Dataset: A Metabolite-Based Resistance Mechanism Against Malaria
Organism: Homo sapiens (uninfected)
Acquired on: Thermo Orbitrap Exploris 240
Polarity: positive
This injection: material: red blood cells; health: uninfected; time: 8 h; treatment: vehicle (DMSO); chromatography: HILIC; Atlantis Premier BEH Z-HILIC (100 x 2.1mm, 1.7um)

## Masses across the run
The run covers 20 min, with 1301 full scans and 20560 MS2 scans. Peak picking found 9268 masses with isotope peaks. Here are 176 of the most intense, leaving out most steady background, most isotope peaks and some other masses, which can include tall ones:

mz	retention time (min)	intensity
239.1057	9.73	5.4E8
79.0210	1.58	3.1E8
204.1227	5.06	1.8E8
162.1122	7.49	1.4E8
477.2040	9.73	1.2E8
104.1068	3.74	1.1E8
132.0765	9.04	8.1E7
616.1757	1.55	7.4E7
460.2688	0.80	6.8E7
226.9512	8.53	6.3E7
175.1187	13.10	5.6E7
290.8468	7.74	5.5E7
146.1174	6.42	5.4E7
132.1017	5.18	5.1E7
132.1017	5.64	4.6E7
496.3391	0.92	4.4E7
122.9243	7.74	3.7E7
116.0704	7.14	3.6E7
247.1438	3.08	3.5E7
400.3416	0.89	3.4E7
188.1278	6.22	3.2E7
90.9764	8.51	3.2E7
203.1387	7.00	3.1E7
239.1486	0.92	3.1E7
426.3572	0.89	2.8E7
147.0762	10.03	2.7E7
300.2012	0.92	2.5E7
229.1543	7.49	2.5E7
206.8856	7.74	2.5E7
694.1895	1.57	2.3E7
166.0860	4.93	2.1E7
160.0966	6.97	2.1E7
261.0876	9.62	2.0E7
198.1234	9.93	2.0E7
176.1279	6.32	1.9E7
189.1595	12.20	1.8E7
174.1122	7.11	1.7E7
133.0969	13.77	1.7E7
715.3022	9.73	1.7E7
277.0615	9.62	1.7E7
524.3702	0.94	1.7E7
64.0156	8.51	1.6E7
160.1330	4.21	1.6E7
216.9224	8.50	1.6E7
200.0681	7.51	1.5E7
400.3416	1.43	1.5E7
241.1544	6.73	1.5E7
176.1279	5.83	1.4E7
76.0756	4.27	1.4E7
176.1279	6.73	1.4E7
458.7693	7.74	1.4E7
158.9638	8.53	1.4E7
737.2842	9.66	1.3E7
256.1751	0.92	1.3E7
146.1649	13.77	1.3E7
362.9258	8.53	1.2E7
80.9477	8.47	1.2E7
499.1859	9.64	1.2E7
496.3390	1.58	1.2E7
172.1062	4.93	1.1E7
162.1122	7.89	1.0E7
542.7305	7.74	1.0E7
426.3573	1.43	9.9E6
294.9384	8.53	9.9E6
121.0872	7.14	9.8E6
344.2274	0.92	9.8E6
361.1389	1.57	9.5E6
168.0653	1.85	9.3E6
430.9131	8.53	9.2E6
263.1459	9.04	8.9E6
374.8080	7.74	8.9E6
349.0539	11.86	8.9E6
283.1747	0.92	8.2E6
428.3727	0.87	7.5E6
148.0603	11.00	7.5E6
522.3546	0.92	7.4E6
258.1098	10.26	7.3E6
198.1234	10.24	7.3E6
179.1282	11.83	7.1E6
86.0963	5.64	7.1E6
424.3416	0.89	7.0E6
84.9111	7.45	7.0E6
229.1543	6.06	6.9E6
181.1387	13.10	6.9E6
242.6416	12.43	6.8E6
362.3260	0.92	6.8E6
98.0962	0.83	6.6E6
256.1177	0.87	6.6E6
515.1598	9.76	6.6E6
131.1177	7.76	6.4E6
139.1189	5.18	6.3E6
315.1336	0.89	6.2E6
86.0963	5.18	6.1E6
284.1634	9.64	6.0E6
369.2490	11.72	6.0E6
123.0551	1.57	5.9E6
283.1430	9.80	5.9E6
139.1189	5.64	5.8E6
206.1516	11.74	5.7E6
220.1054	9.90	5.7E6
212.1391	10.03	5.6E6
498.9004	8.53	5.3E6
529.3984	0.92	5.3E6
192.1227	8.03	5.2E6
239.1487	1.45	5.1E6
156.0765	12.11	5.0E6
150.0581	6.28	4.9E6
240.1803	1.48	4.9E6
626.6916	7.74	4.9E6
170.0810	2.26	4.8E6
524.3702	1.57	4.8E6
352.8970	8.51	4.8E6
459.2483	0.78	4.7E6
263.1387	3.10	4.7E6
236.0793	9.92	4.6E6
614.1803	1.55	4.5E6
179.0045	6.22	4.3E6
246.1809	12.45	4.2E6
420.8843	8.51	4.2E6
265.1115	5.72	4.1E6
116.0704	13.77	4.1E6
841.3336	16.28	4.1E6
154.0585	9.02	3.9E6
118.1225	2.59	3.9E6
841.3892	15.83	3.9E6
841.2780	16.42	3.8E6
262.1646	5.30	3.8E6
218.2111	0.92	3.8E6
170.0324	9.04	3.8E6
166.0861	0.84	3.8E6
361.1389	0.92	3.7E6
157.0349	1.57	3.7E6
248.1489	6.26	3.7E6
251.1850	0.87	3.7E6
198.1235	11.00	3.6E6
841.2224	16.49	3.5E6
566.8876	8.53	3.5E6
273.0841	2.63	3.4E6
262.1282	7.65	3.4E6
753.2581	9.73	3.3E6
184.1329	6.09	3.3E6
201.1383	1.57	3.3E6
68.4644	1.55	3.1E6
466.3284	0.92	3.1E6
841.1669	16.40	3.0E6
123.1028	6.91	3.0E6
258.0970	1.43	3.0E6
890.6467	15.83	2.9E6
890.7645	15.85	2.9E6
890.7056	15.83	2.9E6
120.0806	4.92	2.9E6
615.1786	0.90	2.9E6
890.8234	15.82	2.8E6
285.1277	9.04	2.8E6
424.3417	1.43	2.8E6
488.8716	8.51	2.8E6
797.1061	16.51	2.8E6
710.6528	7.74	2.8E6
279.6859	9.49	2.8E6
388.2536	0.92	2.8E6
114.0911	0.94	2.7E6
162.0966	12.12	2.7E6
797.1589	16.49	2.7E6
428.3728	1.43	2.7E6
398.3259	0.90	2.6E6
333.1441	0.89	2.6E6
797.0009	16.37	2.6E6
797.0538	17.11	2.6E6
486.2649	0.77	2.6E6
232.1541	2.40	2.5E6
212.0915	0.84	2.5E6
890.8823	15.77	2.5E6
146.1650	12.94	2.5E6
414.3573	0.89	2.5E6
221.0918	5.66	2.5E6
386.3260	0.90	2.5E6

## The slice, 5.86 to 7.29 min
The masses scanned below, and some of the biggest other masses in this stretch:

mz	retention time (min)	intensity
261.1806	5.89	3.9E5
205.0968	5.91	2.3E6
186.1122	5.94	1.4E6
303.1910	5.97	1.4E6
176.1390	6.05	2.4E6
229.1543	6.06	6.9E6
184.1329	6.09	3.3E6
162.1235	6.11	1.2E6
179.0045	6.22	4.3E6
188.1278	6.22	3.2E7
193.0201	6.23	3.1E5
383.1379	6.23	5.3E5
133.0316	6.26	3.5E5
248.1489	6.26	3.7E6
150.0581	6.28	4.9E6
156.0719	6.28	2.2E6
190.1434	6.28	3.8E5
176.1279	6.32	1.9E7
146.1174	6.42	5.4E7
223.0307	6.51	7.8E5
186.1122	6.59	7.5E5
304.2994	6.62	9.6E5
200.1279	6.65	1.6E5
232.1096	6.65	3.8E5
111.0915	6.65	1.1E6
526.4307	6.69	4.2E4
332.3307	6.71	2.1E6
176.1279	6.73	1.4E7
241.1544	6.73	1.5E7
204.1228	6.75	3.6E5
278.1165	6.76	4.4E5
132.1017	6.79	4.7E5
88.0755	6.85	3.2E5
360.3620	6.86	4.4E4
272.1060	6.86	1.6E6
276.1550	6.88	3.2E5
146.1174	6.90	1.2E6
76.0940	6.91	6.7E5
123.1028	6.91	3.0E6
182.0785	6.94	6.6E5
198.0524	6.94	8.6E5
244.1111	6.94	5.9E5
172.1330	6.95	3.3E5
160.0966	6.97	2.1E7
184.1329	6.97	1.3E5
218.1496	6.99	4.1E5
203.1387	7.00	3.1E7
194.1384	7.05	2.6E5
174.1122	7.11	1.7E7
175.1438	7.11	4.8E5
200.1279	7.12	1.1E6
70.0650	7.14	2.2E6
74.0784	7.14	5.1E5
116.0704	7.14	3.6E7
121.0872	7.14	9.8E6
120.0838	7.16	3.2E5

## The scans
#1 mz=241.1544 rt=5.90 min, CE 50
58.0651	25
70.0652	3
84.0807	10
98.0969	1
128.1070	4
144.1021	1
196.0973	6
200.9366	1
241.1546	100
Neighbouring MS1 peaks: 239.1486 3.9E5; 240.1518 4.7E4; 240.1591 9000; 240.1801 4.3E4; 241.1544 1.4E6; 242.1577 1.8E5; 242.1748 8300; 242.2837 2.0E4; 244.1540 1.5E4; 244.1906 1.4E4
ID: Ion formula C12H21N2O3+; adduct and structure open.
Peak assignments: m/z 241.1546 C12H21N2O3+ (precursor) | m/z 196.0973 C10H14NO3+ (C2H7N lost) | m/z 144.1021 C7H14NO2+ (C5H7NO lost) | m/z 128.1070 C7H14NO+ (C5H7NO2 lost) | m/z 98.0969 C6H12N+ (C6H9NO3 lost) | m/z 84.0807 C5H10N+ (C7H11NO3 lost) | m/z 70.0652 C4H8N+ (C8H13NO3 lost) | m/z 58.0651 C3H8N+ (C9H13NO3 lost)

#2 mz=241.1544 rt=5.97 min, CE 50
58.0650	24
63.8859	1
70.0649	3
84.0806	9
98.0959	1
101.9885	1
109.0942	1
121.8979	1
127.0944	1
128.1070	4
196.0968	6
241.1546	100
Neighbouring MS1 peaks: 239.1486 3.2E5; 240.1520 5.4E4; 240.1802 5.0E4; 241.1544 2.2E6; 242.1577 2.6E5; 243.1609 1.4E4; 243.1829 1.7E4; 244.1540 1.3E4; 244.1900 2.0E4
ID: Ion formula C12H21N2O3+; adduct and structure open.
Peak assignments: m/z 241.1546 C12H21N2O3+ (precursor) | m/z 196.0968 C10H14NO3+ (C2H7N lost) | m/z 128.1070 C7H14NO+ (C5H7NO2 lost) | m/z 98.0959 C6H12N+ (C6H9NO3 lost) | m/z 84.0806 C5H10N+ (C7H11NO3 lost) | m/z 70.0649 C4H8N+ (C8H13NO3 lost) | m/z 58.0650 C3H8N+ (C9H13NO3 lost)

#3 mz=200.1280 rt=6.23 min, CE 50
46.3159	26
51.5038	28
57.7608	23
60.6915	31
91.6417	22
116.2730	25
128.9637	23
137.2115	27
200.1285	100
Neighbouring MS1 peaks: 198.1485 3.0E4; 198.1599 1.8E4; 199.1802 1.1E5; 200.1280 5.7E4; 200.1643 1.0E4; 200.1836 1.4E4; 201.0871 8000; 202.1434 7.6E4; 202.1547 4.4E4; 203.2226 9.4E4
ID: Ion formula C10H18NO3+; adduct and structure open. This scan alone may not settle the call. Much of the strong signal is not assigned to this ion.

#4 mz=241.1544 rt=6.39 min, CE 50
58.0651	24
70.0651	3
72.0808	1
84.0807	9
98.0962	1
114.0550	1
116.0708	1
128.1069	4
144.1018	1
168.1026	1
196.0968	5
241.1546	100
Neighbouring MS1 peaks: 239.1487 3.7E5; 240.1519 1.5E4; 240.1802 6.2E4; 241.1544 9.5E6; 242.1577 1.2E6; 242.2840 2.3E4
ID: Ion formula C12H21N2O3+; adduct and structure open.
Peak assignments: m/z 241.1546 C12H21N2O3+ (precursor) | m/z 196.0968 C10H14NO3+ (C2H7N lost) | m/z 168.1026 C9H14NO2+ (C3H7NO lost) | m/z 144.1018 C7H14NO2+ (C5H7NO lost) | m/z 128.1069 C7H14NO+ (C5H7NO2 lost) | m/z 98.0962 C6H12N+ (C6H9NO3 lost) | m/z 84.0807 C5H10N+ (C7H11NO3 lost) | m/z 70.0651 C4H8N+ (C8H13NO3 lost) | m/z 58.0651 C3H8N+ (C9H13NO3 lost)

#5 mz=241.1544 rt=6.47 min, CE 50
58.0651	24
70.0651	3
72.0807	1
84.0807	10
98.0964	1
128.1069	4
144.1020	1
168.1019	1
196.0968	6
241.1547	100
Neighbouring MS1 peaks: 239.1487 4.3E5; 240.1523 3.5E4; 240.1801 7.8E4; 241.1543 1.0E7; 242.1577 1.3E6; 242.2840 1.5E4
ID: Ion formula C12H21N2O3+; adduct and structure open.
Peak assignments: m/z 241.1547 C12H21N2O3+ (precursor) | m/z 196.0968 C10H14NO3+ (C2H7N lost) | m/z 144.1020 C7H14NO2+ (C5H7NO lost) | m/z 128.1069 C7H14NO+ (C5H7NO2 lost) | m/z 98.0964 C6H12N+ (C6H9NO3 lost) | m/z 84.0807 C5H10N+ (C7H11NO3 lost) | m/z 70.0651 C4H8N+ (C8H13NO3 lost) | m/z 58.0651 C3H8N+ (C9H13NO3 lost)

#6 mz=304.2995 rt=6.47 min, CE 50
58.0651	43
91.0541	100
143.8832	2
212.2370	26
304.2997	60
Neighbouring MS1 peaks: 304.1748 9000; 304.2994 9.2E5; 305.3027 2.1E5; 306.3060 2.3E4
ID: [M]+ of C21H38N: Benzododecinium, CCCCCCCCCCCC[N+](C)(C)Cc1ccccc1, or an isomer much like it.
Peak assignments: m/z 304.2997 C21H38N+ (precursor) | m/z 212.2370 C14H30N+ (C7H8 lost) | m/z 91.0541 C7H7+ | m/z 58.0651 C3H8N+

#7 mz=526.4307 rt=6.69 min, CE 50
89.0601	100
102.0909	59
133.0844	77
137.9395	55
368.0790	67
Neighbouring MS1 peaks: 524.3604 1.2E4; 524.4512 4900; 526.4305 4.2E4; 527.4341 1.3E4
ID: Ion formula probably C27H60NO8+. Much of the strong signal is not assigned to this ion.

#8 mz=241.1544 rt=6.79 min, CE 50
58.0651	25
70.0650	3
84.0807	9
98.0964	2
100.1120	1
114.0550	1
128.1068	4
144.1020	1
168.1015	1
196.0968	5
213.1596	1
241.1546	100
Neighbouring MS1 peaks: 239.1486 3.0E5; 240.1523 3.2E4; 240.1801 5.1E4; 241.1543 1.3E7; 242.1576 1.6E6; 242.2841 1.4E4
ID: Ion formula C12H21N2O3+; adduct and structure open.
Peak assignments: m/z 241.1546 C12H21N2O3+ (precursor) | m/z 196.0968 C10H14NO3+ (C2H7N lost) | m/z 144.1020 C7H14NO2+ (C5H7NO lost) | m/z 128.1068 C7H14NO+ (C5H7NO2 lost) | m/z 98.0964 C6H12N+ (C6H9NO3 lost) | m/z 84.0807 C5H10N+ (C7H11NO3 lost) | m/z 70.0650 C4H8N+ (C8H13NO3 lost) | m/z 58.0651 C3H8N+ (C9H13NO3 lost)

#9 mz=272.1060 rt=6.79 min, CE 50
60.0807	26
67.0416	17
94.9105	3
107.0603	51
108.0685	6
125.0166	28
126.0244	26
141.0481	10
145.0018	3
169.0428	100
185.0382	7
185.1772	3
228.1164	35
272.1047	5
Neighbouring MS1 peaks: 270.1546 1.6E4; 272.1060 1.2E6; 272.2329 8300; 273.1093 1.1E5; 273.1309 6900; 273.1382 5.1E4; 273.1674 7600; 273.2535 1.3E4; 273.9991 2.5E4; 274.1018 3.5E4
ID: Ion formula C11H18N3O3S+; adduct and structure open. Class: Carboxylic acids and derivatives.
Peak assignments: m/z 272.1047 C11H18N3O3S+ (precursor) | m/z 228.1164 C10H18N3OS+ (CO2 lost) | m/z 185.0382 C7H9N2O2S+ (C4H9NO lost) | m/z 169.0428 C7H9N2OS+ (C4H9NO2 lost) | m/z 141.0481 C6H9N2S+ (C5H9NO3 lost) | m/z 126.0244 C5H6N2S+• | m/z 125.0166 C5H5N2S+ (C6H13NO3 lost) | m/z 107.0603 C6H7N2+ (C5H11NO3S lost) | m/z 60.0807 C3H10N+

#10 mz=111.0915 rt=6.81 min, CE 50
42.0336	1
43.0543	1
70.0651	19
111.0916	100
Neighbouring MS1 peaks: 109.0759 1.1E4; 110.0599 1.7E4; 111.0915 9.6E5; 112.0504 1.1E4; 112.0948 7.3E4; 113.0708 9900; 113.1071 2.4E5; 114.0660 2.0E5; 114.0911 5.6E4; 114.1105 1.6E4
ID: Ion formula C6H11N2+; adduct and structure open.
Peak assignments: m/z 111.0916 C6H11N2+ (precursor) | m/z 70.0651 C4H8N+ (C2H3N lost) | m/z 43.0543 C3H7+ (C3H4N2 lost) | m/z 42.0336 C2H4N+ (C4H7N lost)

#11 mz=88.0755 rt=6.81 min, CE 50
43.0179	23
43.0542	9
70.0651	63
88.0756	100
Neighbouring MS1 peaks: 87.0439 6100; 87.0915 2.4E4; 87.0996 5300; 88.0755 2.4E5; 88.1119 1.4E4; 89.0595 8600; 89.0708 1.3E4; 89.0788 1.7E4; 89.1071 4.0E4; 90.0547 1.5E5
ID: Ion formula C4H10NO+; adduct and structure open. Possibly formed in the source.
Peak assignments: m/z 88.0756 C4H10NO+ (precursor) | m/z 70.0651 C4H8N+ (H2O lost) | m/z 43.0542 C3H7+ (CH3NO lost) | m/z 43.0179 C2H3O+ (C2H7N lost)

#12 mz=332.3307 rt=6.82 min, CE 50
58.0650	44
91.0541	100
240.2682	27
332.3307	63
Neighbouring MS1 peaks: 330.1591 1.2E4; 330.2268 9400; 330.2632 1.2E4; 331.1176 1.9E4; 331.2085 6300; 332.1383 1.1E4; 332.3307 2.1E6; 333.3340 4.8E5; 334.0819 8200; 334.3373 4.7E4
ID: Ion formula C23H42N+; adduct and structure open.
Peak assignments: m/z 332.3307 C23H42N+ (precursor) | m/z 240.2682 C16H34N+ (C7H8 lost) | m/z 91.0541 C7H7+ | m/z 58.0650 C3H8N+

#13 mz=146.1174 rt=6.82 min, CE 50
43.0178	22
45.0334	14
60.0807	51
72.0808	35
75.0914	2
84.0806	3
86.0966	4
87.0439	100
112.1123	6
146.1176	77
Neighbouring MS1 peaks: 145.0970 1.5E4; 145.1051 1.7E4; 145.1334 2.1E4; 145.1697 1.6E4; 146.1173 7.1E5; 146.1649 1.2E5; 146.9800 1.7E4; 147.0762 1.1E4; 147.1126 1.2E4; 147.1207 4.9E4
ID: Ion formula C7H16NO2+; adduct and structure open.
Peak assignments: m/z 146.1176 C7H16NO2+ (precursor) | m/z 87.0439 C4H7O2+ (C3H9N lost) | m/z 86.0966 C5H12N+ (C2H4O2 lost) | m/z 72.0808 C4H10N+ (C3H6O2 lost) | m/z 60.0807 C3H10N+ (C4H6O2 lost) | m/z 45.0334 C2H5O+ (C5H11NO lost) | m/z 43.0178 C2H3O+ (C5H13NO lost)

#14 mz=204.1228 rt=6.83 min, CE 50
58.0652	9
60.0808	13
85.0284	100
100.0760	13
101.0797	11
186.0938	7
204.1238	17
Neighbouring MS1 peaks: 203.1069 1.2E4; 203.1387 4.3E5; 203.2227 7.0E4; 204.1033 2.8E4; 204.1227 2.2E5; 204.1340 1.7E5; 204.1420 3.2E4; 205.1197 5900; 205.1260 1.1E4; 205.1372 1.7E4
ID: Ion formula C9H18NO4+; adduct and structure open.
Peak assignments: m/z 204.1238 C9H18NO4+ (precursor) | m/z 100.0760 C5H10NO+ (C4H8O3 lost) | m/z 85.0284 C4H5O2+ (C5H13NO2 lost) | m/z 60.0808 C3H10N+ (C6H8O4 lost) | m/z 58.0652 C3H8N+ (C6H10O4 lost)

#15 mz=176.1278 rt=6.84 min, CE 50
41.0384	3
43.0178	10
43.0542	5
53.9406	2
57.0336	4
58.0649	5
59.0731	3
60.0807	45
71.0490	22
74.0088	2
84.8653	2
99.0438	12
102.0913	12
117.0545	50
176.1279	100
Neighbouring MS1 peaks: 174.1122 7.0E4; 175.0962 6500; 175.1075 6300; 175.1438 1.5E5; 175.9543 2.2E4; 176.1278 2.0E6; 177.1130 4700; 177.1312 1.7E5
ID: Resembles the [M+H]+ spectrum of Carnitine (C[N+](C)(C)CC(O)CC(=O)[O-], m/z 162.1125); the precursor differs by +CH2. Formula C8H17NO3, [M+H]+. Probably one more CH2 (methylated form or homolog); the site is not known.
Peak assignments: m/z 176.1279 C8H18NO3+ (precursor) | m/z 117.0545 C5H9O3+ (C3H9N lost) | m/z 102.0913 C5H12NO+ (C3H6O2 lost) | m/z 99.0438 C5H7O2+ | m/z 71.0490 C4H7O+ (C4H11NO2 lost) | m/z 60.0807 C3H10N+ (C5H8O3 lost) | m/z 58.0649 C3H8N+ (C5H10O3 lost) | m/z 57.0336 C3H5O+ (C5H13NO2 lost) | m/z 43.0542 C3H7+ (C5H11NO3 lost) | m/z 43.0178 C2H3O+ (C6H15NO2 lost) | m/z 41.0384 C3H5+ (C5H13NO3 lost)

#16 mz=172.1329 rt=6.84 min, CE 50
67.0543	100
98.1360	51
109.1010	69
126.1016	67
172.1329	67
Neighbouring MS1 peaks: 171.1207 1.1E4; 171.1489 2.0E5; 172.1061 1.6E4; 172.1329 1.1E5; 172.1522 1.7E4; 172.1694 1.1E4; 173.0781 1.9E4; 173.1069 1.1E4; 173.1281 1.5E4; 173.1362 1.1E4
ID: Ion formula C9H18NO2+; adduct and structure open.
Peak assignments: m/z 172.1329 C9H18NO2+ (precursor) | m/z 109.1010 C8H13+ (CH5NO2 lost) | m/z 67.0543 C5H7+ (C4H11NO2 lost)

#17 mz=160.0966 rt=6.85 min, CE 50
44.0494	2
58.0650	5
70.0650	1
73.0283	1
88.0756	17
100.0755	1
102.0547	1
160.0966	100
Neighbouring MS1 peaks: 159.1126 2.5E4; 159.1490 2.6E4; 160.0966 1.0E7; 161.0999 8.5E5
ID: Ion formula C7H14NO3+; adduct and structure open.
Peak assignments: m/z 160.0966 C7H14NO3+ (precursor) | m/z 102.0547 C4H8NO2+ (C3H6O lost) | m/z 100.0755 C5H10NO+ (C2H4O2 lost) | m/z 88.0756 C4H10NO+ (C3H4O2 lost) | m/z 58.0650 C3H8N+ (C4H6O3 lost) | m/z 44.0494 C2H6N+ (C5H8O3 lost)

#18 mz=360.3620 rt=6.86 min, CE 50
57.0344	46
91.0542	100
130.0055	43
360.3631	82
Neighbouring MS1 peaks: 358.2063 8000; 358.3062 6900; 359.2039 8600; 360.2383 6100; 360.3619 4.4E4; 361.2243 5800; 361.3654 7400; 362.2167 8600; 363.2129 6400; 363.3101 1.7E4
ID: Ion formula C25H46N+; adduct and structure open.
Peak assignments: m/z 360.3631 C25H46N+ (precursor) | m/z 91.0542 C7H7+

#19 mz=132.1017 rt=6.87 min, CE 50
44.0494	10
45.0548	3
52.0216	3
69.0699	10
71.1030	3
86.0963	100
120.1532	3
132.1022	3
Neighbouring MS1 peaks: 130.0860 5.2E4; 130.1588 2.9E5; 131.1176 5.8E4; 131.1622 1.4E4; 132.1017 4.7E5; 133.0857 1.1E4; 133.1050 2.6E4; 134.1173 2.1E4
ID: Ion formula C6H14NO2+; adduct and structure open.
Peak assignments: m/z 132.1022 C6H14NO2+ (precursor) | m/z 86.0963 C5H12N+ (CH2O2 lost) | m/z 69.0699 C5H9+ (CH5NO2 lost) | m/z 44.0494 C2H6N+ (C4H8O2 lost)

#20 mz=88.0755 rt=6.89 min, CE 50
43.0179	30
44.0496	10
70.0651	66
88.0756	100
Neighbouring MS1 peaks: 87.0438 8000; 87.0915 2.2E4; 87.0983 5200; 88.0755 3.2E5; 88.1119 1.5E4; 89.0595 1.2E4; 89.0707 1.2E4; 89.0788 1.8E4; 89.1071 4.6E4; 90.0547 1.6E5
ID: Ion formula C4H10NO+; adduct and structure open. Possibly formed in the source.
Peak assignments: m/z 88.0756 C4H10NO+ (precursor) | m/z 70.0651 C4H8N+ (H2O lost) | m/z 44.0496 C2H6N+ (C2H4O lost) | m/z 43.0179 C2H3O+ (C2H7N lost)

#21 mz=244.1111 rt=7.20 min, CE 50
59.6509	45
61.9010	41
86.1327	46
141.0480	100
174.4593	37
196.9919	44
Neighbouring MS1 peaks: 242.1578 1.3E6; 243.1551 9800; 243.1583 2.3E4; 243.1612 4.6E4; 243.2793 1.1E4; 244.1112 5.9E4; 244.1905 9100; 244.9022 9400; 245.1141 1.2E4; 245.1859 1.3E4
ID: Ion formula probably C10H18N3O2S+. This scan alone may not settle the call. Much of the strong signal is not assigned to this ion.

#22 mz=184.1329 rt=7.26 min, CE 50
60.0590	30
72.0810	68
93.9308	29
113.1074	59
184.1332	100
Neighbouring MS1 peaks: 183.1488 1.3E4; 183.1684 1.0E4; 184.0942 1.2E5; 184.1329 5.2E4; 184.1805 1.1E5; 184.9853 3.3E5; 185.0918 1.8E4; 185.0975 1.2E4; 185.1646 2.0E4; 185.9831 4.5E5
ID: C10H18NO2+; most likely C10H17NO2 as [M+H]+. No structure assigned. The spectrum may be mixed.

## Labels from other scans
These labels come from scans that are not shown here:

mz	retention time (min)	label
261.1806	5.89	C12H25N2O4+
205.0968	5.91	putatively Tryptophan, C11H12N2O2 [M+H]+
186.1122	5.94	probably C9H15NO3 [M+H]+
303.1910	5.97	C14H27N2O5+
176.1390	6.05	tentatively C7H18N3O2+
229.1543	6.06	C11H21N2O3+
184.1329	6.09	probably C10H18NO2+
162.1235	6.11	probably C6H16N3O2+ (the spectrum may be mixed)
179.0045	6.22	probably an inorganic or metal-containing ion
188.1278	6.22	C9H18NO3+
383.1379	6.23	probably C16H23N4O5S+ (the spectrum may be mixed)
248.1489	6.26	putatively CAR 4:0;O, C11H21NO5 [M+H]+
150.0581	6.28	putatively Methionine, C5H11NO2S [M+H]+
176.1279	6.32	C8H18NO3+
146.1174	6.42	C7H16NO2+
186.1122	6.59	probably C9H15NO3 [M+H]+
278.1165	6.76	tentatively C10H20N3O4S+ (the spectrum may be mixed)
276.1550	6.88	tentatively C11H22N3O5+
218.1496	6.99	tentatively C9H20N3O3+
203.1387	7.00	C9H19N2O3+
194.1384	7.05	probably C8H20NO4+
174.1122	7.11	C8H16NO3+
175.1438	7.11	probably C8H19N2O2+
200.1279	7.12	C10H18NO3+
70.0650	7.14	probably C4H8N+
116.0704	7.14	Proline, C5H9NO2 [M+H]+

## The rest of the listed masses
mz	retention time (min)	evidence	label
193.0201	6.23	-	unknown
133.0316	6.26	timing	probably [M+H-NH3]+ of the molecule that gives 150.0581 (putatively Methionine)
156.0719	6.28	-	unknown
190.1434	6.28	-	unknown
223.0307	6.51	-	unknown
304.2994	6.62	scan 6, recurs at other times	Benzododecinium or an isomer, C21H38N [M]+, usually a lab contaminant (perhaps background, or a peak's tail)
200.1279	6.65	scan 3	probably C10H18NO3+ (the spectrum may be mixed)
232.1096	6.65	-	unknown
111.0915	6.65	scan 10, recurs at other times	C6H11N2+ (perhaps background, or a peak's tail)
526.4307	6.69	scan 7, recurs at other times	tentatively C27H60NO8+ (the spectrum may be mixed) (perhaps background, or a peak's tail)
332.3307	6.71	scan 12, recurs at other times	C23H42N+ (perhaps background, or a peak's tail)
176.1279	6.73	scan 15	probably C8H17NO3 [M+H]+
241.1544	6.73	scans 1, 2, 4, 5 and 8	C12H21N2O3+
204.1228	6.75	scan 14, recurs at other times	C9H18NO4+ (perhaps background, or a peak's tail)
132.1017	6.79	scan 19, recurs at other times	C6H14NO2+ (perhaps background, or a peak's tail)
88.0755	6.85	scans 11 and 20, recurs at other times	C4H10NO+ (perhaps background, or a peak's tail)
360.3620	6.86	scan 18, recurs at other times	C25H46N+ (perhaps background, or a peak's tail)
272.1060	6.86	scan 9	C11H18N3O3S+
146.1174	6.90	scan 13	C7H16NO2+
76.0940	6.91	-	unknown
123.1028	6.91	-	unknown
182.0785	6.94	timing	probably [M+Na]+ of the molecule that gives 160.0966 (C7H13NO3)
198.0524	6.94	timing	probably [M+K]+ of the molecule that gives 160.0966 (C7H13NO3)
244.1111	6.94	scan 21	tentatively C10H18N3O2S+ (the spectrum may be mixed)
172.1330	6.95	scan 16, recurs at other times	C9H18NO2+ (perhaps background, or a peak's tail)
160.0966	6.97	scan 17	C7H14NO3+, which with 182.0785 and 198.0524 fits [M+H]+ of C7H13NO3
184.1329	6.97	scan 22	probably C10H17NO2 [M+H]+ (the spectrum may be mixed)
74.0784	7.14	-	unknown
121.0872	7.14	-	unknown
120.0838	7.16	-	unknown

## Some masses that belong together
- At 6.28 min, 2 masses probably come from one molecule, putatively Methionine (C5H11NO2S): 150.0581 [M+H]+ and 133.0316 [M+H-NH3]+.
- At 6.97 min, 3 masses probably come from one molecule, C7H13NO3: 160.0966 [M+H]+, 182.0785 [M+Na]+ and 198.0524 [M+K]+.